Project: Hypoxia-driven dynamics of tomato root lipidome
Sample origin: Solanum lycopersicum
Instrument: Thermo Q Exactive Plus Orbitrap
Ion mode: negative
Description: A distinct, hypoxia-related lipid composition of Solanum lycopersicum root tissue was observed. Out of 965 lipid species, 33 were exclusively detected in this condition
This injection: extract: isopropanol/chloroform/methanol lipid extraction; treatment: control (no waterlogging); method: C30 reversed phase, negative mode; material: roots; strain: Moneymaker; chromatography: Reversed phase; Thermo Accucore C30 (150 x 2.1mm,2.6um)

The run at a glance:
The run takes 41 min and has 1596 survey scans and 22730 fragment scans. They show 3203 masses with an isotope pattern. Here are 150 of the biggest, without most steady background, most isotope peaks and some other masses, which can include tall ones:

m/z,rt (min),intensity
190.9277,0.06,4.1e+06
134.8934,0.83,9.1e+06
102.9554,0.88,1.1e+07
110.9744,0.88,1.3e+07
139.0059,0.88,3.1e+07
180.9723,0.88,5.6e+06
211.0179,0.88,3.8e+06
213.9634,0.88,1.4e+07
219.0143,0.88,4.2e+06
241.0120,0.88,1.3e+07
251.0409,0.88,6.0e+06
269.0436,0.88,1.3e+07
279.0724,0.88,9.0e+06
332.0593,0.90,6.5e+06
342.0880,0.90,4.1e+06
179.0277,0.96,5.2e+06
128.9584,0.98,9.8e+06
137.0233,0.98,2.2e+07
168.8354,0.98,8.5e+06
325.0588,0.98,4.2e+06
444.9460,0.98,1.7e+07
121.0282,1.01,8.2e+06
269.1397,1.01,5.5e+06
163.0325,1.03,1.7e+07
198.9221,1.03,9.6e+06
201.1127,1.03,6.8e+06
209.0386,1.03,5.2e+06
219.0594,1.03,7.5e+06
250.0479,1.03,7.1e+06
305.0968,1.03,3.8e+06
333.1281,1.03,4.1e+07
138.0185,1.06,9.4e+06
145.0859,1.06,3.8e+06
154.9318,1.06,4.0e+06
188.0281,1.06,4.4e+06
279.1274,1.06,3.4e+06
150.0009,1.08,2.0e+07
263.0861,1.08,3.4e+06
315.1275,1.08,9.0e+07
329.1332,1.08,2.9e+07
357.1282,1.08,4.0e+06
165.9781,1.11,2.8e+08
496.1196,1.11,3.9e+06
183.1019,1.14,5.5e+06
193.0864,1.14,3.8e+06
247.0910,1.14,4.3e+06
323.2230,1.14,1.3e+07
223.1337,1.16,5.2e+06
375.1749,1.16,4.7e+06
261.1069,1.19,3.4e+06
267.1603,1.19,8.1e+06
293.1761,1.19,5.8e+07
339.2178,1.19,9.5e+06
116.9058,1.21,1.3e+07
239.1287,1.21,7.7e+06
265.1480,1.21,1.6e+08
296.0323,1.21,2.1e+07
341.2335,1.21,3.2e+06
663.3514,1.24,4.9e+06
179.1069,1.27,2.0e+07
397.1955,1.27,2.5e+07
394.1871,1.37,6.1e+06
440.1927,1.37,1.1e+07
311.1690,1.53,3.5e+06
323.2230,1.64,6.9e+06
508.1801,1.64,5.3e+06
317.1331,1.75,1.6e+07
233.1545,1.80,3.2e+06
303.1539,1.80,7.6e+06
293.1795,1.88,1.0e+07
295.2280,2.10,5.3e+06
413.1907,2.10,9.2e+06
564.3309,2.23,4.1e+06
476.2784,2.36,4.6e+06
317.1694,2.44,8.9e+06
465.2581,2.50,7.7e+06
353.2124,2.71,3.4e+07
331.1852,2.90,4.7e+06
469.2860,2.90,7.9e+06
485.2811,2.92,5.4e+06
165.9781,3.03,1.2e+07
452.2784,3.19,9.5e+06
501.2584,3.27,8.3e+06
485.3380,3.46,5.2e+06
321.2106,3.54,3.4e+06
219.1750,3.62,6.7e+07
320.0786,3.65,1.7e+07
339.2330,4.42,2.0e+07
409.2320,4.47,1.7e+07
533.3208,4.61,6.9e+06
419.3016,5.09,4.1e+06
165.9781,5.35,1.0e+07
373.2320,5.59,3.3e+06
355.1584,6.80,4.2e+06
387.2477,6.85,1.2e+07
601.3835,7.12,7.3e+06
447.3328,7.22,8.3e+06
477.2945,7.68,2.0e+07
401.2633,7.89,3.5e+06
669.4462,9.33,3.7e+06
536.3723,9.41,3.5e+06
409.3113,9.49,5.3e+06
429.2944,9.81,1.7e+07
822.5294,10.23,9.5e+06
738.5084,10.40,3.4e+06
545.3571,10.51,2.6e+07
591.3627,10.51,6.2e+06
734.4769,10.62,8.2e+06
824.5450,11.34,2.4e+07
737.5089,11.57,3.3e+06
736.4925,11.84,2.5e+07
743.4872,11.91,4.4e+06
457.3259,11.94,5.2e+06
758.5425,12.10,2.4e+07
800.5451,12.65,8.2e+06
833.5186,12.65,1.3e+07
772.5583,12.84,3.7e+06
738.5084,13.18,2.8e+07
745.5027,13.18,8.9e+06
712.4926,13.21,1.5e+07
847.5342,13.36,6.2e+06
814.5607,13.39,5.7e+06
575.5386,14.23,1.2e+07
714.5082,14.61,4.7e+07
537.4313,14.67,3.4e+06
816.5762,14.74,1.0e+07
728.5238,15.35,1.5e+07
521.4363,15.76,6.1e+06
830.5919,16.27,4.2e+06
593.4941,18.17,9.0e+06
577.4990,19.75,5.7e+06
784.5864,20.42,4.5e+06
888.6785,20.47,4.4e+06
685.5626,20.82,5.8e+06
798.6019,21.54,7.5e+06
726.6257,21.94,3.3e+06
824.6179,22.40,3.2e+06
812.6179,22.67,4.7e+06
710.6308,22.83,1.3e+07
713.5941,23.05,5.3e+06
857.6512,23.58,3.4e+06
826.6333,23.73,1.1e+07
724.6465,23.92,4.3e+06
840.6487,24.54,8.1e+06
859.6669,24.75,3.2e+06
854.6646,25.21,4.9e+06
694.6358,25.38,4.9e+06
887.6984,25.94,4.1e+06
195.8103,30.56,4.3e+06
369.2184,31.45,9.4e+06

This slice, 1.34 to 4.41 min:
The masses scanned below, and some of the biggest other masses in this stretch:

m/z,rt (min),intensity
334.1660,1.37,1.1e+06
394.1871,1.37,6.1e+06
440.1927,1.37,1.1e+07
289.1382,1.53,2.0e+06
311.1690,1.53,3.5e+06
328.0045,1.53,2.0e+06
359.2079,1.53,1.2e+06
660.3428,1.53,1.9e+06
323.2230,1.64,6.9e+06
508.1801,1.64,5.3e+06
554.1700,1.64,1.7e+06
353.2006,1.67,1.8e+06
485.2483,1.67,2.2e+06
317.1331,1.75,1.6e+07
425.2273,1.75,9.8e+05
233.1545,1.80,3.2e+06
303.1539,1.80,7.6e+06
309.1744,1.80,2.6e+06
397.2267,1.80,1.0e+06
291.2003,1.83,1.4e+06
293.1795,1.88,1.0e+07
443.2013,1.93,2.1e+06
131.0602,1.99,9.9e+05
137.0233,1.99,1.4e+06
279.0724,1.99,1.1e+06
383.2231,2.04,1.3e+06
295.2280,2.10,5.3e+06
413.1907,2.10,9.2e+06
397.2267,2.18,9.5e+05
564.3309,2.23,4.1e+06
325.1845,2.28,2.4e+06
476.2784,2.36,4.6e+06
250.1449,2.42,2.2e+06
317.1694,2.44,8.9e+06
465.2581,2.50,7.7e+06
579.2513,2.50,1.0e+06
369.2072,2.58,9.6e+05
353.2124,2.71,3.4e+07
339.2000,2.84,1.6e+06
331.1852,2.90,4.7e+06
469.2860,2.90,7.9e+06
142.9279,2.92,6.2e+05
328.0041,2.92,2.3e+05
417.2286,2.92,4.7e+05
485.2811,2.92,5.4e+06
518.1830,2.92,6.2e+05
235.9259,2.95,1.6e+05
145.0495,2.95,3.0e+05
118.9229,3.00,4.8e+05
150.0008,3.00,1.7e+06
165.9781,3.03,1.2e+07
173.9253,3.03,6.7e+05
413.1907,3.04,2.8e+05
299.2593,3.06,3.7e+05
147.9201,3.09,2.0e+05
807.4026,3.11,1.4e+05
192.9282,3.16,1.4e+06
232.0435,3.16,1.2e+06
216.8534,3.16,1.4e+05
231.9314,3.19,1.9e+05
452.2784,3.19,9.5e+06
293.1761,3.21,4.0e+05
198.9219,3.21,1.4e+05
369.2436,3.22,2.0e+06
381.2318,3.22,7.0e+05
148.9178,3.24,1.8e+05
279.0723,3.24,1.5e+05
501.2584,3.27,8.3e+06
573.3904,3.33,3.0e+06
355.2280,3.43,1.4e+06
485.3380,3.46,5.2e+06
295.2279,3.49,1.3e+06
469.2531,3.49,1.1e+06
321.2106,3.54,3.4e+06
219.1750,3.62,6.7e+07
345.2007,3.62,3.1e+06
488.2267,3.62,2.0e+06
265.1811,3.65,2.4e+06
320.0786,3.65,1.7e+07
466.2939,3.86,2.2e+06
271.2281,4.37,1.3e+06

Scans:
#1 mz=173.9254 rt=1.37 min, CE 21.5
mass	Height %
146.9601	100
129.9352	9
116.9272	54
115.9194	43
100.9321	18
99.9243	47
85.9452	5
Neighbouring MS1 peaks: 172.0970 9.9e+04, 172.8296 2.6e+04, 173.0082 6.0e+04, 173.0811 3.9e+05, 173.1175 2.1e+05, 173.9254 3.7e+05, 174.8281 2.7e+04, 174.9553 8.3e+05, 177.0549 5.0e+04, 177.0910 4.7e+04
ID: Reads as inorganic or metal-containing ion. (p = 0.80)

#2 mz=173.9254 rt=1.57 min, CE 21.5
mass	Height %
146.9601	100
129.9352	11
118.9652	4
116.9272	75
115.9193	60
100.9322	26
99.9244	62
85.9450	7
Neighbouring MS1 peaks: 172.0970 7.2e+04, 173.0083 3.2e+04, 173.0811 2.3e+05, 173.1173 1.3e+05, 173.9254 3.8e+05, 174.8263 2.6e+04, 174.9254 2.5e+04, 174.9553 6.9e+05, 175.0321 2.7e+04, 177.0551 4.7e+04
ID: Reads as inorganic or metal-containing ion. (p = 0.80)

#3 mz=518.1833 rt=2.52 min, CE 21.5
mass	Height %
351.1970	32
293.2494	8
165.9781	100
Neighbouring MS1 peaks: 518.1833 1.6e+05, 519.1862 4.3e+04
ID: Candidate ion formulas, none certain: C29H28NO8-, score 0.15.

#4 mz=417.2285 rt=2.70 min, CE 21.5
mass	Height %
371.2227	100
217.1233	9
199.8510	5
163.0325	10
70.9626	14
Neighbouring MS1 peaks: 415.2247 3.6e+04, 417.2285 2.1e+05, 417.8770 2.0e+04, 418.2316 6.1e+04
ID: The ion is C24H33O6-. (p = 0.96).
Peak formulas, by exact mass:
  m/z 371.2227 C23H31O4- (CH2O2 lost)
  m/z 217.1233 C14H17O2-

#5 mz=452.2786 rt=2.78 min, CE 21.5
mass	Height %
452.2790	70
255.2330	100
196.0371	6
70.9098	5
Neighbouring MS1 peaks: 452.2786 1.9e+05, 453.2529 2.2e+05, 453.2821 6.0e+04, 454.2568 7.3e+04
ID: LPE 16:0, C21H44NO7P, [M-H]-; lysophosphatidylethanolamine by its class-specific fragments.
Peak formulas, by exact mass:
  m/z 452.2790 C21H43NO7P- precursor
  m/z 255.2330 C16H31O2-
  m/z 196.0371 C5H11NO5P-

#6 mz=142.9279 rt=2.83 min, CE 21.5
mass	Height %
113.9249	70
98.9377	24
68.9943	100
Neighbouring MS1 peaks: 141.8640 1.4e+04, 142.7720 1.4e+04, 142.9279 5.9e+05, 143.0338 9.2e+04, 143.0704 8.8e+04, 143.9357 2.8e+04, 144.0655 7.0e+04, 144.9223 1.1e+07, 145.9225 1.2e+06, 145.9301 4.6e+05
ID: Reads as inorganic or metal-containing ion. This scan alone may not settle the call. (p = 0.78)

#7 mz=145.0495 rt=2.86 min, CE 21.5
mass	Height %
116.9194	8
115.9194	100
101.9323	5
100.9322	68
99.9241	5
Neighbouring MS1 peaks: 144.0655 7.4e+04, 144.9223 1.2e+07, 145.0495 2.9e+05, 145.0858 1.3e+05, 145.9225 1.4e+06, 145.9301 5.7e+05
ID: Reads as inorganic or metal-containing ion. (p = 0.80) The spectrum may be mixed.

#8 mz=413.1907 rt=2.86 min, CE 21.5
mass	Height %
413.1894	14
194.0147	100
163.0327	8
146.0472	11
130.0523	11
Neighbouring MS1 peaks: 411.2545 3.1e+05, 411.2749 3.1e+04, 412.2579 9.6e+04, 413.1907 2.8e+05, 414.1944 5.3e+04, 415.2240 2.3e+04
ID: Ion formula probably C23H29N2O3S-. (p = 0.72).
Peak formulas, by exact mass:
  m/z 413.1894 C23H29N2O3S- precursor
  m/z 194.0147 C8H6N2O2S-•
  m/z 163.0327 C8H7N2S-

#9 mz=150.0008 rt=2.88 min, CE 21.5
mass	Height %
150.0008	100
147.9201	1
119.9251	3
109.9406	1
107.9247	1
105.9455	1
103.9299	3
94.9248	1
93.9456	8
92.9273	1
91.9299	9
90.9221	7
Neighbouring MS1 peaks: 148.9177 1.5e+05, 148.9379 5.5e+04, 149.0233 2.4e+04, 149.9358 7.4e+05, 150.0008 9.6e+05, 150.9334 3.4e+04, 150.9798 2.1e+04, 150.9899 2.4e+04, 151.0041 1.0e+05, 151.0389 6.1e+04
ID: Reads as inorganic or metal-containing ion. (p = 0.80)

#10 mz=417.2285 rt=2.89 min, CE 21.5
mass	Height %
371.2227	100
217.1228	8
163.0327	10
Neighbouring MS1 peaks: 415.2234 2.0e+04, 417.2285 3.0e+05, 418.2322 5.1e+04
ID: The ion is C24H33O6-. (p = 0.96).
Peak formulas, by exact mass:
  m/z 371.2227 C23H31O4- (CH2O2 lost)
  m/z 217.1228 C14H17O2-

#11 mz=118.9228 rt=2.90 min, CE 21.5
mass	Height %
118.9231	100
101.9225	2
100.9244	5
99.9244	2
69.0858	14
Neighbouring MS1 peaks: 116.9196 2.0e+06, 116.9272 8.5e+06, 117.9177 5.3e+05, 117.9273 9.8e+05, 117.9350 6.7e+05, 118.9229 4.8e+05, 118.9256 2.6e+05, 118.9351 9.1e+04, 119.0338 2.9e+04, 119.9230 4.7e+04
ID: Reads as inorganic or metal-containing ion. This scan alone may not settle the call. (p = 0.78)

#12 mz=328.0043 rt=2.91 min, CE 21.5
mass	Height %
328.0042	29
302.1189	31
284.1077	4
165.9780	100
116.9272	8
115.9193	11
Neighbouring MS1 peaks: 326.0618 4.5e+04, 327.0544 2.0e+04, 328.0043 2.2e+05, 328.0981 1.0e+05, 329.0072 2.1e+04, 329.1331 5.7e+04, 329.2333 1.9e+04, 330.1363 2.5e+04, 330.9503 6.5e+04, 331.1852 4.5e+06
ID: Reads as inorganic or metal-containing ion. (p = 0.80)

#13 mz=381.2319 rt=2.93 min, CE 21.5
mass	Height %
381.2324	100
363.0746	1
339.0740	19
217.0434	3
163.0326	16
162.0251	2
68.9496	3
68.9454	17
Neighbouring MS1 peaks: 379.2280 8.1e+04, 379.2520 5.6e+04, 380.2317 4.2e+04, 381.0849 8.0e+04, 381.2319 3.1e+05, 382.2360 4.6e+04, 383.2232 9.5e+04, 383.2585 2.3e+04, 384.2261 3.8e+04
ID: Ion formula probably C18H37O6S-. This ion alone may not settle the call.

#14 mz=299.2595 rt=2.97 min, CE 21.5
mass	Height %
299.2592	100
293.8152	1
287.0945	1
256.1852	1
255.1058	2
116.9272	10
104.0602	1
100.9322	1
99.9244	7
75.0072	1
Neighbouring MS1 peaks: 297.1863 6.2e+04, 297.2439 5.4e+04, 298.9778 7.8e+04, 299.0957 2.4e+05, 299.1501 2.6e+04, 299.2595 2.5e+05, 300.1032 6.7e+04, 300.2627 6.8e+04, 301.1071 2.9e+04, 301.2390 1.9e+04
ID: Ion formula probably C18H35O3-. The spectrum may be mixed.

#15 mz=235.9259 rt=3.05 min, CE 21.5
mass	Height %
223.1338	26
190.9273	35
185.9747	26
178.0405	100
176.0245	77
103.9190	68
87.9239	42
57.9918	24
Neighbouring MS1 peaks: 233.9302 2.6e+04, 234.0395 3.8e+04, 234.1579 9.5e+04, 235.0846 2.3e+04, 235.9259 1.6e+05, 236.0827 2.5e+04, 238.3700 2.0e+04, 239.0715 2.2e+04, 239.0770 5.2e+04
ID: Reads as inorganic or metal-containing ion. (p = 0.80)

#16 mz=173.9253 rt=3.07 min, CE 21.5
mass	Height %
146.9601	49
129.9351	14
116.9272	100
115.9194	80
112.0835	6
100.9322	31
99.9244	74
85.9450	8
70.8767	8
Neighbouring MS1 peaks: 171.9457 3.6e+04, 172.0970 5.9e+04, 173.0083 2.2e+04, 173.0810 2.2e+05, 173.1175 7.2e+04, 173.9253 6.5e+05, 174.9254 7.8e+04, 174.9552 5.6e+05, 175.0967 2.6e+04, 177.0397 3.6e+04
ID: Reads as inorganic or metal-containing ion. (p = 0.80)

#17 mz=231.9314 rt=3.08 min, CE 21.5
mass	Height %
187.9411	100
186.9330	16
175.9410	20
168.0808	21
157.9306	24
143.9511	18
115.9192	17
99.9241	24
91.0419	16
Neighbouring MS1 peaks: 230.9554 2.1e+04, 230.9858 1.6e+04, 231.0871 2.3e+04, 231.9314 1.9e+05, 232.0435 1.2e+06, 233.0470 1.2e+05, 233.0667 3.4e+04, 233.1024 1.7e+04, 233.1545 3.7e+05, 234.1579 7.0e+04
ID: Reads as inorganic or metal-containing ion. (p = 0.80) The spectrum may be mixed.

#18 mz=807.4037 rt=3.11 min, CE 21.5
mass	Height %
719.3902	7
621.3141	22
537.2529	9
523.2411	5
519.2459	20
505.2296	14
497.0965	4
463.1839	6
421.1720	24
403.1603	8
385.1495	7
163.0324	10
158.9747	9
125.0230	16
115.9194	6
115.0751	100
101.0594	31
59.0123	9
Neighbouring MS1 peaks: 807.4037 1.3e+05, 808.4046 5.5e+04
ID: C38H63O18-; most likely C37H62O16 as [M+HCOO]-. No structure assigned.

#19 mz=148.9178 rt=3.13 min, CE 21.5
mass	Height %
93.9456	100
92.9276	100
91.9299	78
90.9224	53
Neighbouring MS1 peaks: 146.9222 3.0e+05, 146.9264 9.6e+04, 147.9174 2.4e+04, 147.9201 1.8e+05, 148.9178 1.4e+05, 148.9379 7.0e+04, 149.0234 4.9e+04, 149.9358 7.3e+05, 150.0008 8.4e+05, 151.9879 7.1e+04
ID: Reads as inorganic or metal-containing ion. (p = 0.80)

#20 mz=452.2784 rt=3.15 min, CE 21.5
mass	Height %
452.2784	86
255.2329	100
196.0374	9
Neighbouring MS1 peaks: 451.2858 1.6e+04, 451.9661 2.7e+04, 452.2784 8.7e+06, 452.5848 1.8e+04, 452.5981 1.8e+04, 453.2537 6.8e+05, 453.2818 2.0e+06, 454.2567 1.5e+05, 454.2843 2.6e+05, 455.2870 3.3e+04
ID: Likely the lipid LPE 16:0 (C21H44NO7P, [M-H]-). (p = 0.78).
Peak formulas, by exact mass:
  m/z 452.2784 C21H43NO7P- precursor
  m/z 255.2329 C16H31O2-
  m/z 196.0374 C5H11NO5P-

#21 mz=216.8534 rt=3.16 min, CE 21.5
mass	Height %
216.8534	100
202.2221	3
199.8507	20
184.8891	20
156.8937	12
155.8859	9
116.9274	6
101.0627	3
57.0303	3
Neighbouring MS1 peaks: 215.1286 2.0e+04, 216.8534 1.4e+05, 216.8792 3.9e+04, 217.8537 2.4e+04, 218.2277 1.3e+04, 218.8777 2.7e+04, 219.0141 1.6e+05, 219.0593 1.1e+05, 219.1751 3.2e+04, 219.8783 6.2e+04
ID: Reads as inorganic or metal-containing ion. (p = 0.80)

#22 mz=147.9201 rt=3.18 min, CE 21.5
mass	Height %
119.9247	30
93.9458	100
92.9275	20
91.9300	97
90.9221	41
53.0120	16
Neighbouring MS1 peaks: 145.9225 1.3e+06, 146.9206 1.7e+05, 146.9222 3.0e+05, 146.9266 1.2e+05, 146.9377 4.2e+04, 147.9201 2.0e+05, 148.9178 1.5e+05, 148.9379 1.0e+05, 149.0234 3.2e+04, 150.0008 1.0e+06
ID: Reads as inorganic or metal-containing ion. (p = 0.80)

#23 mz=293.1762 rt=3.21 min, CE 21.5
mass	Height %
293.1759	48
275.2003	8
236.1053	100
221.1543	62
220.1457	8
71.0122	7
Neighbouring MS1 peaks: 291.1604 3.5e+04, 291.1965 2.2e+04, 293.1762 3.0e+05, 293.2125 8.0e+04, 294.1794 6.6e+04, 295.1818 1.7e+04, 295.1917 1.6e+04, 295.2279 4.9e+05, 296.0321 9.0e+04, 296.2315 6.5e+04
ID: C17H25O4-; most likely C17H26O4 as [M-H]-. No structure assigned. (p = 0.98).
Peak formulas, by exact mass:
  m/z 293.1759 C17H25O4- precursor
  m/z 236.1053 C13H16O4-•
  m/z 221.1543 C14H21O2- (C3H4O2 lost)
Ranked candidates for C17H26O4 [M-H]-:
  0.37 CC(C)(C)C1=CC(O)(CCC(=O)O)C=C(C(C)(C)C)C1=O
  0.04 CCOC(=O)C1=CC(O)(C(C)(C)C)C(=O)C(C(C)(C)C)=C1
  0.04 (3,5-ditert-butyl-4-hydroxyphenyl) 3-hydroxypropanoate, CC(C)(C)c1cc(OC(=O)CCO)cc(C(C)(C)C)c1O
  0.55 something else

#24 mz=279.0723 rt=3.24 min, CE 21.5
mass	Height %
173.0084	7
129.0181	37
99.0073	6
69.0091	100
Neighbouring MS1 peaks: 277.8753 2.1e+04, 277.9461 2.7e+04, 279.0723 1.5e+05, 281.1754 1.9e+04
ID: Ion formula probably C10H15O9-. Some main peaks are unassigned, so the spectrum may be mixed.

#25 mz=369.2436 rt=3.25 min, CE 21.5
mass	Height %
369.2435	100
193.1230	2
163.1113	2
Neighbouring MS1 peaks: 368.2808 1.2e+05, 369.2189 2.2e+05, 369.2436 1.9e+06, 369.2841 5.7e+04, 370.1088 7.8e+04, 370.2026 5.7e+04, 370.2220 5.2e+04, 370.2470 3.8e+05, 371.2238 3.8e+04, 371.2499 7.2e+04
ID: Ion formula probably C24H33O3-.

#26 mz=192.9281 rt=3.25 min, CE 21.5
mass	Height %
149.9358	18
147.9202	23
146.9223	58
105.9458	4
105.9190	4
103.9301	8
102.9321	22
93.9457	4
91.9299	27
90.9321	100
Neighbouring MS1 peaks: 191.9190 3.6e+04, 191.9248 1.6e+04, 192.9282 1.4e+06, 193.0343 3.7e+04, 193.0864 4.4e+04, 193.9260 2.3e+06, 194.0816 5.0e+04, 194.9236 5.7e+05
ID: Reads as inorganic or metal-containing ion. (p = 0.80)

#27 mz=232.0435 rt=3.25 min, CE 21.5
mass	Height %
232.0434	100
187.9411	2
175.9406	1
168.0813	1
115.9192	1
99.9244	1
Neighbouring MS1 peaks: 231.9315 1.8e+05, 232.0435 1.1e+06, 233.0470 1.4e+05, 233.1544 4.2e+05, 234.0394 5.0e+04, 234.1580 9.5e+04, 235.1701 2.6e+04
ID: Reads as inorganic or metal-containing ion. (p = 0.80)

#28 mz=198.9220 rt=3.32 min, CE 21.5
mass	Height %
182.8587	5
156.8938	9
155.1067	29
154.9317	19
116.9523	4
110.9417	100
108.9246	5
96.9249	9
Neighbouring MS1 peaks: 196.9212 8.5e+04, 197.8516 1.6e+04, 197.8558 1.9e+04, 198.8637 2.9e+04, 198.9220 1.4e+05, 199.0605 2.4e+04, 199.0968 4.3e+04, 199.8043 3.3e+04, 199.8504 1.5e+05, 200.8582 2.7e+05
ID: Reads as inorganic or metal-containing ion. (p = 0.80)

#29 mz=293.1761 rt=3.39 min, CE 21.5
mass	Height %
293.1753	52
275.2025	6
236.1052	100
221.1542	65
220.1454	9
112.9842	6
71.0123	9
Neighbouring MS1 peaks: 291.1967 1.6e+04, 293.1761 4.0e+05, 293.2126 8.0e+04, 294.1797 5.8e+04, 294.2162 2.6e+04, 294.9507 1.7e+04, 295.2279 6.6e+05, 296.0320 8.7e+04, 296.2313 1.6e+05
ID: C17H25O4-; most likely C17H26O4 as [M-H]-. No structure assigned. (p = 0.99).
Peak formulas, by exact mass:
  m/z 293.1753 C17H25O4- precursor
  m/z 236.1052 C13H16O4-•
  m/z 221.1542 C14H21O2- (C3H4O2 lost)
Ranked candidates for C17H26O4 [M-H]-:
  0.37 CC(C)(C)C1=CC(O)(CCC(=O)O)C=C(C(C)(C)C)C1=O
  0.04 CCOC(=O)C1=CC(O)(C(C)(C)C)C(=O)C(C(C)(C)C)=C1
  0.04 (3,5-ditert-butyl-4-hydroxyphenyl) 3-hydroxypropanoate, CC(C)(C)c1cc(OC(=O)CCO)cc(C(C)(C)C)c1O
  0.55 something else

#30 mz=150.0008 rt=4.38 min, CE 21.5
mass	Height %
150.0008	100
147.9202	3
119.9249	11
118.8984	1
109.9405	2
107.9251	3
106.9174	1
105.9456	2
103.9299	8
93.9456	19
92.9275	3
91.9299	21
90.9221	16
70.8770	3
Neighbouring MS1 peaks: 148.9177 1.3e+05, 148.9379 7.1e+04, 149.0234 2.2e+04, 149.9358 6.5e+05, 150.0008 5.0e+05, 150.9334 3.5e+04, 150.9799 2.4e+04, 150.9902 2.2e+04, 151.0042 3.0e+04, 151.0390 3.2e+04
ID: Reads as inorganic or metal-containing ion. (p = 0.80) The spectrum may be mixed.

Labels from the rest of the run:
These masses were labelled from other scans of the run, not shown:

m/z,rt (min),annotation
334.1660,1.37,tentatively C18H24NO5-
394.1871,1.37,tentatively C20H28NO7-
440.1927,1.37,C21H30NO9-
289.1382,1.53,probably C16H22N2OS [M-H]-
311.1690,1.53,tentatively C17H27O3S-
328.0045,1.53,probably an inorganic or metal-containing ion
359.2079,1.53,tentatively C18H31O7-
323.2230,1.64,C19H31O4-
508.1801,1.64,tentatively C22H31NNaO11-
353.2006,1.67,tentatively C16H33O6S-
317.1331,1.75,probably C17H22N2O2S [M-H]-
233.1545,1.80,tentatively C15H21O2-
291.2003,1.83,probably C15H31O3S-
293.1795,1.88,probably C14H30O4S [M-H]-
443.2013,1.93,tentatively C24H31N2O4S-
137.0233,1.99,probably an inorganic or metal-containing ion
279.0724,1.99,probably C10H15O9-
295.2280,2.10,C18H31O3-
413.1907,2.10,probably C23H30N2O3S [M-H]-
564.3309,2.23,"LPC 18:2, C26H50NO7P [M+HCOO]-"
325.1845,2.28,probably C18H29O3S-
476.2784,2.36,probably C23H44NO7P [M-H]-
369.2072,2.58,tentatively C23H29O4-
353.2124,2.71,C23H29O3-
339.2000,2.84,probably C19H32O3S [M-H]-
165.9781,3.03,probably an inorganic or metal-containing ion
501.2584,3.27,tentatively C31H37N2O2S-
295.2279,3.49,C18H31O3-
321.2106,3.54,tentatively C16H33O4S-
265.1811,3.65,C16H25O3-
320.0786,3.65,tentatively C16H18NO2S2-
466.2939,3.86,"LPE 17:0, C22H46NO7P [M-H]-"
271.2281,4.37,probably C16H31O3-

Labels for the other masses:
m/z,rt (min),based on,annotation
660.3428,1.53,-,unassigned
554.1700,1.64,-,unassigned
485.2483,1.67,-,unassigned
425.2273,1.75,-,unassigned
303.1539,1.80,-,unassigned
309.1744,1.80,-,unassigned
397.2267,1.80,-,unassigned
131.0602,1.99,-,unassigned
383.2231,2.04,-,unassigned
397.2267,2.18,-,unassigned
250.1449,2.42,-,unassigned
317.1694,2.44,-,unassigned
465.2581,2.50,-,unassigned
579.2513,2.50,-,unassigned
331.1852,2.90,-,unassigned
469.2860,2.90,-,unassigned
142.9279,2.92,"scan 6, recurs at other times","probably an inorganic or metal-containing ion (perhaps background, or a peak's tail)"
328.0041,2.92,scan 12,probably an inorganic or metal-containing ion
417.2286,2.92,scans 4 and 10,C24H33O6-
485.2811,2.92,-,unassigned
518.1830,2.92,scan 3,unassigned
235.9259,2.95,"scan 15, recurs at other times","probably an inorganic or metal-containing ion (perhaps background, or a peak's tail)"
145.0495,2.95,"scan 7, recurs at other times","probably an inorganic or metal-containing ion (perhaps background, or a peak's tail)"
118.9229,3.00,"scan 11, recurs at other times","probably an inorganic or metal-containing ion (perhaps background, or a peak's tail)"
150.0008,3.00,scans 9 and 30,probably an inorganic or metal-containing ion
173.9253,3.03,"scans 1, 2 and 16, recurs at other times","probably an inorganic or metal-containing ion (perhaps background, or a peak's tail)"
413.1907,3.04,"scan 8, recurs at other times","tentatively C23H29N2O3S- (perhaps background, or a peak's tail)"
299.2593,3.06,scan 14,tentatively C18H35O3- (the spectrum may be mixed)
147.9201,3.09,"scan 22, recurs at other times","probably an inorganic or metal-containing ion (perhaps background, or a peak's tail)"
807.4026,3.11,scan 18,probably C37H62O16 [M+HCOO]-
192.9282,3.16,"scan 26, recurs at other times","probably an inorganic or metal-containing ion (perhaps background, or a peak's tail)"
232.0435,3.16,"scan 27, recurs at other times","probably an inorganic or metal-containing ion (perhaps background, or a peak's tail)"
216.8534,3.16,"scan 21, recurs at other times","probably an inorganic or metal-containing ion (perhaps background, or a peak's tail)"
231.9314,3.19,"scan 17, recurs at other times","probably an inorganic or metal-containing ion (perhaps background, or a peak's tail)"
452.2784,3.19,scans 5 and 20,"LPE 16:0, C21H44NO7P [M-H]-"
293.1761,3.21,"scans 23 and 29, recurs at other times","probably C17H26O4 [M-H]- (perhaps background, or a peak's tail)"
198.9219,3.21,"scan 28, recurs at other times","probably an inorganic or metal-containing ion (perhaps background, or a peak's tail)"
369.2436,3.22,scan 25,tentatively C24H33O3-
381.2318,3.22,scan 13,tentatively C18H37O6S-
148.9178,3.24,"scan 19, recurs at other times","probably an inorganic or metal-containing ion (perhaps background, or a peak's tail)"
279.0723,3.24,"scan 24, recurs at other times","tentatively C10H15O9- (the spectrum may be mixed) (perhaps background, or a peak's tail)"
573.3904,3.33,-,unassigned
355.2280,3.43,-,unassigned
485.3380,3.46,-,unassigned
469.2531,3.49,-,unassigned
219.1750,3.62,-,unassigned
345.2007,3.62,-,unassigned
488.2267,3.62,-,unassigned